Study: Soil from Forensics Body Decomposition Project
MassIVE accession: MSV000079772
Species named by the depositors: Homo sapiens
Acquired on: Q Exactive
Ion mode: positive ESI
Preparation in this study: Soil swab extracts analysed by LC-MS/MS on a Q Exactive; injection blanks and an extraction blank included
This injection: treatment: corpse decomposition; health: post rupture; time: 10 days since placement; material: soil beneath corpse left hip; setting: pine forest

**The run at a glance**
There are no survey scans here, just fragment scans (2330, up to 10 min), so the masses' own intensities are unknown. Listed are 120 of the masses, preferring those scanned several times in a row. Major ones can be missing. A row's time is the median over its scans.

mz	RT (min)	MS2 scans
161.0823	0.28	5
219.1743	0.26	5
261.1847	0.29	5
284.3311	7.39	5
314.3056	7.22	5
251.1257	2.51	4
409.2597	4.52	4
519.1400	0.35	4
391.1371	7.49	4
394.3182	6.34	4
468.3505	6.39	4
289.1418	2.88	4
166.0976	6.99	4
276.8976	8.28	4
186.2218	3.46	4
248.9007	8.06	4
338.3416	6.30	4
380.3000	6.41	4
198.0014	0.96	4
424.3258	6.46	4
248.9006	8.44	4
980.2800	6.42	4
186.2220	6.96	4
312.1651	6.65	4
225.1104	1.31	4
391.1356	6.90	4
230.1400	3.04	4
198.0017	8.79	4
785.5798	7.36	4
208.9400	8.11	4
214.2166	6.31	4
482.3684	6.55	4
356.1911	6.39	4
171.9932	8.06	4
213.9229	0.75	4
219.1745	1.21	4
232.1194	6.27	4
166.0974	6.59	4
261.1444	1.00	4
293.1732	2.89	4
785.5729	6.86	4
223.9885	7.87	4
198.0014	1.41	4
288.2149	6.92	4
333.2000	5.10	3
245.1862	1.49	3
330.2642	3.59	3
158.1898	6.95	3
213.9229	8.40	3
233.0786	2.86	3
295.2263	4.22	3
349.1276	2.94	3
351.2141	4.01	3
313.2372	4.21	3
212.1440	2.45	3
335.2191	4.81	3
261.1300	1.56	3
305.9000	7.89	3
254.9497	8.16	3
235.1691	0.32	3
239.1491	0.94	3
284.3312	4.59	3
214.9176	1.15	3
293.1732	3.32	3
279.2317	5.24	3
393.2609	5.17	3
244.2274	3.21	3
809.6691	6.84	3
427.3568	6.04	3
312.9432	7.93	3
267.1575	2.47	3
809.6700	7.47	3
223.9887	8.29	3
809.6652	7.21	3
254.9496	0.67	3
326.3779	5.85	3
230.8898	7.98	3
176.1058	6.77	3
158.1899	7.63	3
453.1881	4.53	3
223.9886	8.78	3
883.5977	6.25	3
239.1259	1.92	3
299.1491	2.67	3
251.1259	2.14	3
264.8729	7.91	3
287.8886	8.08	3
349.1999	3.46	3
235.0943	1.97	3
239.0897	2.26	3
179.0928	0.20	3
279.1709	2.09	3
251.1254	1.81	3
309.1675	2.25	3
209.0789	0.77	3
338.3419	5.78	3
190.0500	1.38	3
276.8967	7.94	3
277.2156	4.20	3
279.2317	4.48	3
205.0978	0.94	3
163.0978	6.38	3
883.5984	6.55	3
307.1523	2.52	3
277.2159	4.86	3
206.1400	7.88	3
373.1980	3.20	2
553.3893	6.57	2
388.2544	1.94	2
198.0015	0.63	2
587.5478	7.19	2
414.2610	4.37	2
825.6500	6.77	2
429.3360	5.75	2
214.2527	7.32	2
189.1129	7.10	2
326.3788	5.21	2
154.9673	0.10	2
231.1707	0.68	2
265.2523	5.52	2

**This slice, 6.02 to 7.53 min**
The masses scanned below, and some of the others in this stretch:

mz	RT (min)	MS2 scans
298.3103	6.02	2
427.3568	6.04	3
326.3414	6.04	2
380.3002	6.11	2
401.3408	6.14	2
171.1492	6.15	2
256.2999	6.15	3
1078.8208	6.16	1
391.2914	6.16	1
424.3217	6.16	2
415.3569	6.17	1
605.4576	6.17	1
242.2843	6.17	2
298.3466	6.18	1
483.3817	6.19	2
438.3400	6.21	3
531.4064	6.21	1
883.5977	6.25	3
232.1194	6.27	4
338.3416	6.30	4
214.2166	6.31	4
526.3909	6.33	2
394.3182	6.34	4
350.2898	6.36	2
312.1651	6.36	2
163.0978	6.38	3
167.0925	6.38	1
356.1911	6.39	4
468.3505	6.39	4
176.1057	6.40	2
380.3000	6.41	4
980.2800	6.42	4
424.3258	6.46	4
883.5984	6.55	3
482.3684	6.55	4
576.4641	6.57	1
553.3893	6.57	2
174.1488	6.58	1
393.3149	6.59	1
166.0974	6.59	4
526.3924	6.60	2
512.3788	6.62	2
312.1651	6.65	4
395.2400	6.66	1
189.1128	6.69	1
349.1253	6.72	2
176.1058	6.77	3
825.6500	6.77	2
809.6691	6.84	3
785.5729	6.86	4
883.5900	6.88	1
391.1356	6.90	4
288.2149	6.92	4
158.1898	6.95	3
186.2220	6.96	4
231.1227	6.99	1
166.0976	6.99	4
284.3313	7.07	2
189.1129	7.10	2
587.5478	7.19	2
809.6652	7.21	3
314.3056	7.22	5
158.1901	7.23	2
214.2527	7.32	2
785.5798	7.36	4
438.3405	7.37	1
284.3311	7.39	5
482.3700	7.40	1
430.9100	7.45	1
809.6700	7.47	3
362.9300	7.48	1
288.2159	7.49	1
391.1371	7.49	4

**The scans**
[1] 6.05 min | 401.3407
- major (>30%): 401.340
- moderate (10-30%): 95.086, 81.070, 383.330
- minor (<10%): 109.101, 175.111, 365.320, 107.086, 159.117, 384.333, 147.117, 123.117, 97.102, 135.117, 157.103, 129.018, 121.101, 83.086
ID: Likely 7-Oxocholesterol, CC(C)CCCC(C)C1CCC2C3C(=O)C=C4CC(O)CCC4(C)C3CCC12C or a close isomer (C27H44O2, [M+H]+). Estimated probability 0.74. Class: Steroids and steroid derivatives.
Candidates for C27H44O2 [M+H]+, with the chance of each:
  7-Oxocholesterol, CC(C)CCCC(C)C1CCC2C3C(=O)C=C4CC(O)CCC4(C)C3CCC12C, p=44%
  CC(C)CCCC(C)C1CCC2C3C(=O)C4OC45CCCCC5(C)C3CCC12C, p=6%
  7-Dehydrocholesterol 5,6-oxide, CC(C)CCCC(C)C1CCC2C3=CC4OC45CC(O)CCC5(C)C3CCC21C, p=4%
  something else, p=46%
Fragment ions:
  81.070 C6H9+
  83.086 C6H11+
  95.086 C7H11+
  97.102 C7H13+
  107.086 C8H11+
  109.101 C8H13+
  121.101 C9H13+
  123.117 C9H15+
  135.117 C10H15+
  147.117 C11H15+
  159.117 C12H15+
  175.111 C12H15O+
  365.320 C27H41+
  383.330 C27H43O+
  401.340 C27H45O2+ (precursor)

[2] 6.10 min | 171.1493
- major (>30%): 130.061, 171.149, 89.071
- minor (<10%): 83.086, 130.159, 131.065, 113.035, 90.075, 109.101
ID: Likely formula C9H18N2O ([M+H]+, ion C9H19N2O+).

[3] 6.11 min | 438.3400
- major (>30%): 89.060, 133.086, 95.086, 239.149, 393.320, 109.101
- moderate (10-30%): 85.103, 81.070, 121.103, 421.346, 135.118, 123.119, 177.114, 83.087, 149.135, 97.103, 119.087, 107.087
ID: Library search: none. Candidate ion formulas, none certain: C22H48NO7+ 0.10. Neutral losses: CH3NO to 393.320. Fragments with one fitting formula: 109.101 C8H13+, 95.086 C7H11+, 89.060 C4H9O2+, 81.070 C6H9+. Possible markers: 89.060 (polyethylene glycol unit).

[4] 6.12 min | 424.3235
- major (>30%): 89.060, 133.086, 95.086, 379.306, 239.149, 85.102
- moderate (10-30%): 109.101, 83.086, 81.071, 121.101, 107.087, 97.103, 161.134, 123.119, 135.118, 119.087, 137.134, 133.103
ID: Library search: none. No formula scored well. Fragments with one fitting formula: 121.101 C9H13+, 109.101 C8H13+, 95.086 C7H11+, 89.060 C4H9O2+, 85.102 C6H13+, 83.086 C6H11+, 81.071 C6H9+. Possible markers: 89.060 (polyethylene glycol unit).

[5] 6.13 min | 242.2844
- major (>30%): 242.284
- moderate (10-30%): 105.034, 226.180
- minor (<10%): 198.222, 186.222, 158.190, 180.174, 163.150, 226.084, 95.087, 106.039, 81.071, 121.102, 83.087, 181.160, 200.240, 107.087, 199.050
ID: Ion formula probably C16H36N+. The call may need more than this one scan.

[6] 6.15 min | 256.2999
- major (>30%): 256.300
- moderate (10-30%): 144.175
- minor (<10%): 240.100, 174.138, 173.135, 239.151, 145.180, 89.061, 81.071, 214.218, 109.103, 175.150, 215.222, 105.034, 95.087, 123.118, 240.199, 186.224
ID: Composition C17H38N+; not identified further. Estimated probability 0.92. Class: Organonitrogen compounds. A better scan would help confirm this.
Fragment ions:
  144.175 C9H22N+
  256.300 C17H38N+ (precursor)

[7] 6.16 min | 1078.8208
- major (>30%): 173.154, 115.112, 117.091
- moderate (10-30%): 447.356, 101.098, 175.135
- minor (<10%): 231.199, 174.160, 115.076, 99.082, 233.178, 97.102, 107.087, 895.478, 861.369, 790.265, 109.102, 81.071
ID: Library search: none. No formula scored well. Fragments with one fitting formula: 174.160 C8H20N3O+, 115.076 C6H11O2+.

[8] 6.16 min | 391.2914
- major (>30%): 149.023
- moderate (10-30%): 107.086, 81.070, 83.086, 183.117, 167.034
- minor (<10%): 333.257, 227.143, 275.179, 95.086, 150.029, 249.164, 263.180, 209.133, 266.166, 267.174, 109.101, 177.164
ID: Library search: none. No formula scored well. Fragments with one fitting formula: 109.101 C8H13+, 107.086 C8H11+, 95.086 C7H11+, 83.086 C6H11+, 81.070 C6H9+.

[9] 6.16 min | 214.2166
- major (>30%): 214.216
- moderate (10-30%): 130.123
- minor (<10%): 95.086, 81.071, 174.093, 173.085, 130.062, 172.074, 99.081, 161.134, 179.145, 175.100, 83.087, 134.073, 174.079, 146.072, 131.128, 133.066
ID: Likely formula C13H27NO ([M+H]+, ion C13H28NO+). Estimated probability 0.79.
Fragment ions:
  83.087 C6H11+
  95.086 C7H11+
  99.081 C6H11O+
  130.123 C7H16NO+
  214.216 C13H28NO+ (precursor)

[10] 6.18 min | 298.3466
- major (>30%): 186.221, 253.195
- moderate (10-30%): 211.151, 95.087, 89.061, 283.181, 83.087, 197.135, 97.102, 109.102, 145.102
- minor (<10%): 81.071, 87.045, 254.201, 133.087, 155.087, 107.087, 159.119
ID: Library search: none. No formula scored well. Fragments with one fitting formula: 97.102 C7H13+, 87.045 C4H7O2+, 81.071 C6H9+.

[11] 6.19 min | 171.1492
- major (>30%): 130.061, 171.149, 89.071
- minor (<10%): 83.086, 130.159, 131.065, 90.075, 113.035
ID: Likely formula C9H18N2O ([M+H]+, ion C9H19N2O+).

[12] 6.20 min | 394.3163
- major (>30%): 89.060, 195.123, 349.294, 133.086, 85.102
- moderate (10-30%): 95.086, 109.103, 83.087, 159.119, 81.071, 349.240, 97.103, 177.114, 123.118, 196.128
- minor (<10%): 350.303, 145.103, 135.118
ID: Likely formula C20H40O6 ([M+NH4]+, ion C20H44NO6+). A better scan would help confirm this. Estimated probability 0.72.
Fragment ions:
  85.102 C6H13+
  89.060 C4H9O2+
  95.086 C7H11+
  123.118 C9H15+
  133.086 C6H13O3+
  135.118 C10H15+
  177.114 C11H15NO+•
  195.123 C8H19O5+
  349.294 C19H41O5+

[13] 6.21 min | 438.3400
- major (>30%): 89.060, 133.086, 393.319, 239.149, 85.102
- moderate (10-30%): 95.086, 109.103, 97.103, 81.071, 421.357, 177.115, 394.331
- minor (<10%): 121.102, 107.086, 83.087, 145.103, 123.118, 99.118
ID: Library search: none. No formula scored well. Neutral losses: CH3NO to 393.319. Fragments with one fitting formula: 121.102 C9H13+, 107.086 C8H11+, 95.086 C7H11+, 89.060 C4H9O2+, 85.102 C6H13+, 83.087 C6H11+. Possible markers: 89.060 (polyethylene glycol unit).

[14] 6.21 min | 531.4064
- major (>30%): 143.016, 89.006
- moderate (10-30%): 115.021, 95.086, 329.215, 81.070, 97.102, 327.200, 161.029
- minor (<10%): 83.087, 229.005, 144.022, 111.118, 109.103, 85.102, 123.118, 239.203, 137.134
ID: Ion formula probably C30H59O5S+. Estimated probability 0.67.
Fragment ions:
  81.070 C6H9+
  85.102 C6H13+
  89.006 C3H5OS+
  95.086 C7H11+
  97.102 C7H13+
  115.021 C5H7OS+
  143.016 C6H7O2S+
  329.215 C18H33O3S+

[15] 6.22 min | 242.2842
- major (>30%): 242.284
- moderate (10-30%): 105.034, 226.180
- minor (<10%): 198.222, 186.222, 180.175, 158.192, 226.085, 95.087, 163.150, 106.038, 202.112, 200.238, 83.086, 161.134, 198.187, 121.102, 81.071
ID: Ion formula probably C16H36N+. The call may need more than this one scan.

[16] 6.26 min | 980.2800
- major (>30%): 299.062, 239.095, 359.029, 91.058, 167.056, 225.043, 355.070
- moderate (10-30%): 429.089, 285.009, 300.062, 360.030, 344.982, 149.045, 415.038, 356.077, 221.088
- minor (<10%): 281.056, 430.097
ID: Likely siloxane background ion. Estimated probability 0.95.

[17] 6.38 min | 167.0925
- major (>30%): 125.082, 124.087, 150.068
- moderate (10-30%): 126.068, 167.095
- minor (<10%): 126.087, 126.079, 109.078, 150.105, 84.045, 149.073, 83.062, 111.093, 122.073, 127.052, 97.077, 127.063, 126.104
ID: Likely formula C7H10N4O ([M+H]+, ion C7H11N4O+). A better scan would help confirm this. Estimated probability 0.83.
Candidates for C7H10N4O [M+H]+, with the chance of each:
  N-(2-amino-6-methylpyrimidin-4-yl)acetamide, CC(=O)Nc1cc(C)nc(N)n1, p=5%
  CC(=O)Nc1nnc(C)c(C)n1 (in silico), p=5%
  something else, p=90%
Fragment ions:
  84.045 C4H6NO+
  124.087 C6H10N3+
  125.082 C5H9N4+
  167.095 C7H11N4O+ (precursor)

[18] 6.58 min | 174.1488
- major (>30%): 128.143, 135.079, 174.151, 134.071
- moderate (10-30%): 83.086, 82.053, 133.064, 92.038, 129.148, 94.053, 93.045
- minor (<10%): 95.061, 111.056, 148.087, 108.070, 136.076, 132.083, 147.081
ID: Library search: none. No formula scored well. Neutral losses: CH2O2 to 128.143, C3H9NO2 to 83.086. Fragments with one fitting formula: 128.143 C8H18N+, 83.086 C6H11+.

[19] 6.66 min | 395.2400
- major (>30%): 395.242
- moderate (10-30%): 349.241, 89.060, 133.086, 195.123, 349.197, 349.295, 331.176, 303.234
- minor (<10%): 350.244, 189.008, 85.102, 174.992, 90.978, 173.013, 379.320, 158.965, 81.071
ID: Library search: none. No formula scored well. Fragments with one fitting formula: 89.060 C4H9O2+, 85.102 C6H13+, 81.071 C6H9+. Possible markers: 89.060 (polyethylene glycol unit).

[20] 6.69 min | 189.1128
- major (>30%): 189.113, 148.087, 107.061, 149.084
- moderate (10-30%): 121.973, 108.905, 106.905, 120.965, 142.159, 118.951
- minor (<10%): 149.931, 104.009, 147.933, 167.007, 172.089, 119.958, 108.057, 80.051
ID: Ion formula probably C10H13N4+. A better scan would help confirm this. Estimated probability 0.86.
Fragment ions:
  107.061 C6H7N2+
  148.087 C8H10N3+
  189.113 C10H13N4+ (precursor)

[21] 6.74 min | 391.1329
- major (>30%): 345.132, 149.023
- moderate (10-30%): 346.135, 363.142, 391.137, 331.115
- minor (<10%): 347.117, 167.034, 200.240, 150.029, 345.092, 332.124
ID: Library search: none. Candidate ion formulas, none certain: C15H23N2O10+ 0.08.

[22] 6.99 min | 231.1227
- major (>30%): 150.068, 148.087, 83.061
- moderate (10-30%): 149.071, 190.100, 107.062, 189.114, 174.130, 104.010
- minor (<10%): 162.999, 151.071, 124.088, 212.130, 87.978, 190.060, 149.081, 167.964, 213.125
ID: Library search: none. No formula scored well. Neutral losses: C2H2O to 189.114. Fragments with one fitting formula: 148.087 C8H10N3+, 83.061 C4H7N2+.

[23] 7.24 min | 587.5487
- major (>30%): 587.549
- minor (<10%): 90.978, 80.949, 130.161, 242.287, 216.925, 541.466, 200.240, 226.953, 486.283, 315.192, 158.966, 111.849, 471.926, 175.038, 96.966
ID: Likely inorganic or metal-containing ion. A better scan would help confirm this. Estimated probability 0.78.

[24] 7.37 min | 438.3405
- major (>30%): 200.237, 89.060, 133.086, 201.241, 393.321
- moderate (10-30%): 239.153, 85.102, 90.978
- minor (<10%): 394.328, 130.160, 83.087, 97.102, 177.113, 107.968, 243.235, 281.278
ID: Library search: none. Candidate ion formulas, none certain: C22H48NO7+ 0.36. Neutral losses: CH3NO to 393.321. Fragments with one fitting formula: 130.160 C8H20N+, 89.060 C4H9O2+. Possible markers: 89.060 (polyethylene glycol unit).

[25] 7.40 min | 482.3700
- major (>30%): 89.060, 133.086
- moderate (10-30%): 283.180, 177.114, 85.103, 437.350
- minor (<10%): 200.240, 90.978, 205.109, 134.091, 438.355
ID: Ion formula probably C24H52NO8+. Estimated probability 0.85. Class: Carboxylic acids and derivatives.
Fragment ions:
  89.060 C4H9O2+
  133.086 C6H13O3+
  177.114 C11H15NO+•
  205.109 C9H17O5+
  437.350 C23H49O7+

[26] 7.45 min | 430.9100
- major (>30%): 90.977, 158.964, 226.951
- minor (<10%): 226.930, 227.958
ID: Likely salt cluster ion. Estimated probability 0.80.

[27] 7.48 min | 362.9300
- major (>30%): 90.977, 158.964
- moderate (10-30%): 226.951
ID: Likely salt cluster ion. Estimated probability 0.97.

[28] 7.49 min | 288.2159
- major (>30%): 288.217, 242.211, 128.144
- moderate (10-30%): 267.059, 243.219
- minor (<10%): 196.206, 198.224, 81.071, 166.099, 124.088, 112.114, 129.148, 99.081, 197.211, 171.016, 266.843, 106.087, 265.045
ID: Ion formula probably C15H30NO4+. Estimated probability 0.76.
Fragment ions:
  81.071 C6H9+
  99.081 C6H11O+
  128.144 C8H18N+
  196.206 C13H26N+
  242.211 C14H28NO2+
  288.217 C15H30NO4+ (precursor)

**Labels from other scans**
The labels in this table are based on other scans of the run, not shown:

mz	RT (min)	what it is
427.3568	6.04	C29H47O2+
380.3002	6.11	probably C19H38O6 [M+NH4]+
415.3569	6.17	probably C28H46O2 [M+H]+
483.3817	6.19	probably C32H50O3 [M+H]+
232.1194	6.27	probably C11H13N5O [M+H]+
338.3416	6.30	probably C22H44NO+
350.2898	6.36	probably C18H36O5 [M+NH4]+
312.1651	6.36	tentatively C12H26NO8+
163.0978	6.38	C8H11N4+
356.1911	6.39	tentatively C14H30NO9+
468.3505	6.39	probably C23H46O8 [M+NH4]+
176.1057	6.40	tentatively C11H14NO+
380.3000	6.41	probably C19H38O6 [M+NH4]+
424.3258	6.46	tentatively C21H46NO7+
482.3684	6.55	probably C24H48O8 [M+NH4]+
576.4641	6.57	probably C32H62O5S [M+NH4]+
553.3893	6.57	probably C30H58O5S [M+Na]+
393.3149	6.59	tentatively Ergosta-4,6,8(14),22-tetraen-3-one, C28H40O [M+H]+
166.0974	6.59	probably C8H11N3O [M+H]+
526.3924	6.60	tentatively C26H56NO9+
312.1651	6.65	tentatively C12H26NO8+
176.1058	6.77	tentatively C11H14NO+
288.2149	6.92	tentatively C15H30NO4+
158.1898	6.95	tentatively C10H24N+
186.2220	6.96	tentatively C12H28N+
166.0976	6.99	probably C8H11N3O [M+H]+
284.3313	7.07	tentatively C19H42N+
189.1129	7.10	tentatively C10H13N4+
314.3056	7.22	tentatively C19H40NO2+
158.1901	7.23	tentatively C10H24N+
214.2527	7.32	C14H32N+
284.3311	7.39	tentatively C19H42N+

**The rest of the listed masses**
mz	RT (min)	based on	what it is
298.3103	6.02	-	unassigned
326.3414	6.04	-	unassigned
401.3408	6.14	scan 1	likely 7-Oxocholesterol or an isomer, C27H44O2 [M+H]+
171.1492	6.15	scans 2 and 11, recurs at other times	probably C9H18N2O [M+H]+ (perhaps background, or a peak's tail)
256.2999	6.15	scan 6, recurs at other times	probably C17H38N+ (perhaps background, or a peak's tail)
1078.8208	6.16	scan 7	unassigned
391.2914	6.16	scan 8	unassigned
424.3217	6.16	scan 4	unassigned
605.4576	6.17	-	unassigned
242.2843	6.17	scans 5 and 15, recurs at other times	tentatively C16H36N+ (perhaps background, or a peak's tail)
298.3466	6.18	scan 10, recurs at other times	unassigned (perhaps background, or a peak's tail)
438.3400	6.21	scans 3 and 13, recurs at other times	unassigned (perhaps background, or a peak's tail)
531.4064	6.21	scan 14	tentatively C30H59O5S+
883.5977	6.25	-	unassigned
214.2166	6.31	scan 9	probably C13H27NO [M+H]+
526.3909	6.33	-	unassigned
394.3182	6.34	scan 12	probably C20H40O6 [M+NH4]+
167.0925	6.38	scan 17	probably C7H10N4O [M+H]+
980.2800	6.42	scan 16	probably a siloxane background ion
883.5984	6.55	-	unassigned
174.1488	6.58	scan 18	unassigned
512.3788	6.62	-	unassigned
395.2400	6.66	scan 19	unassigned
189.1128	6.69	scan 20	tentatively C10H13N4+
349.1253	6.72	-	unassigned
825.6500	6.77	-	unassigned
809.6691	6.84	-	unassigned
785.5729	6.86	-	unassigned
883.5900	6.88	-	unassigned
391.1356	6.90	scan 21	unassigned
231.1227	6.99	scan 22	unassigned
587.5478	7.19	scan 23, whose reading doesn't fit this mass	unassigned
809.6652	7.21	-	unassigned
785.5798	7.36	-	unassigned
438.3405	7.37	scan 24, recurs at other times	unassigned (perhaps background, or a peak's tail)
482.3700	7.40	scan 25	tentatively C24H52NO8+
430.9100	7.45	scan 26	probably a salt cluster ion
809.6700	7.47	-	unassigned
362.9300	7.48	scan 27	probably a salt cluster ion
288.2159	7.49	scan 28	tentatively C15H30NO4+
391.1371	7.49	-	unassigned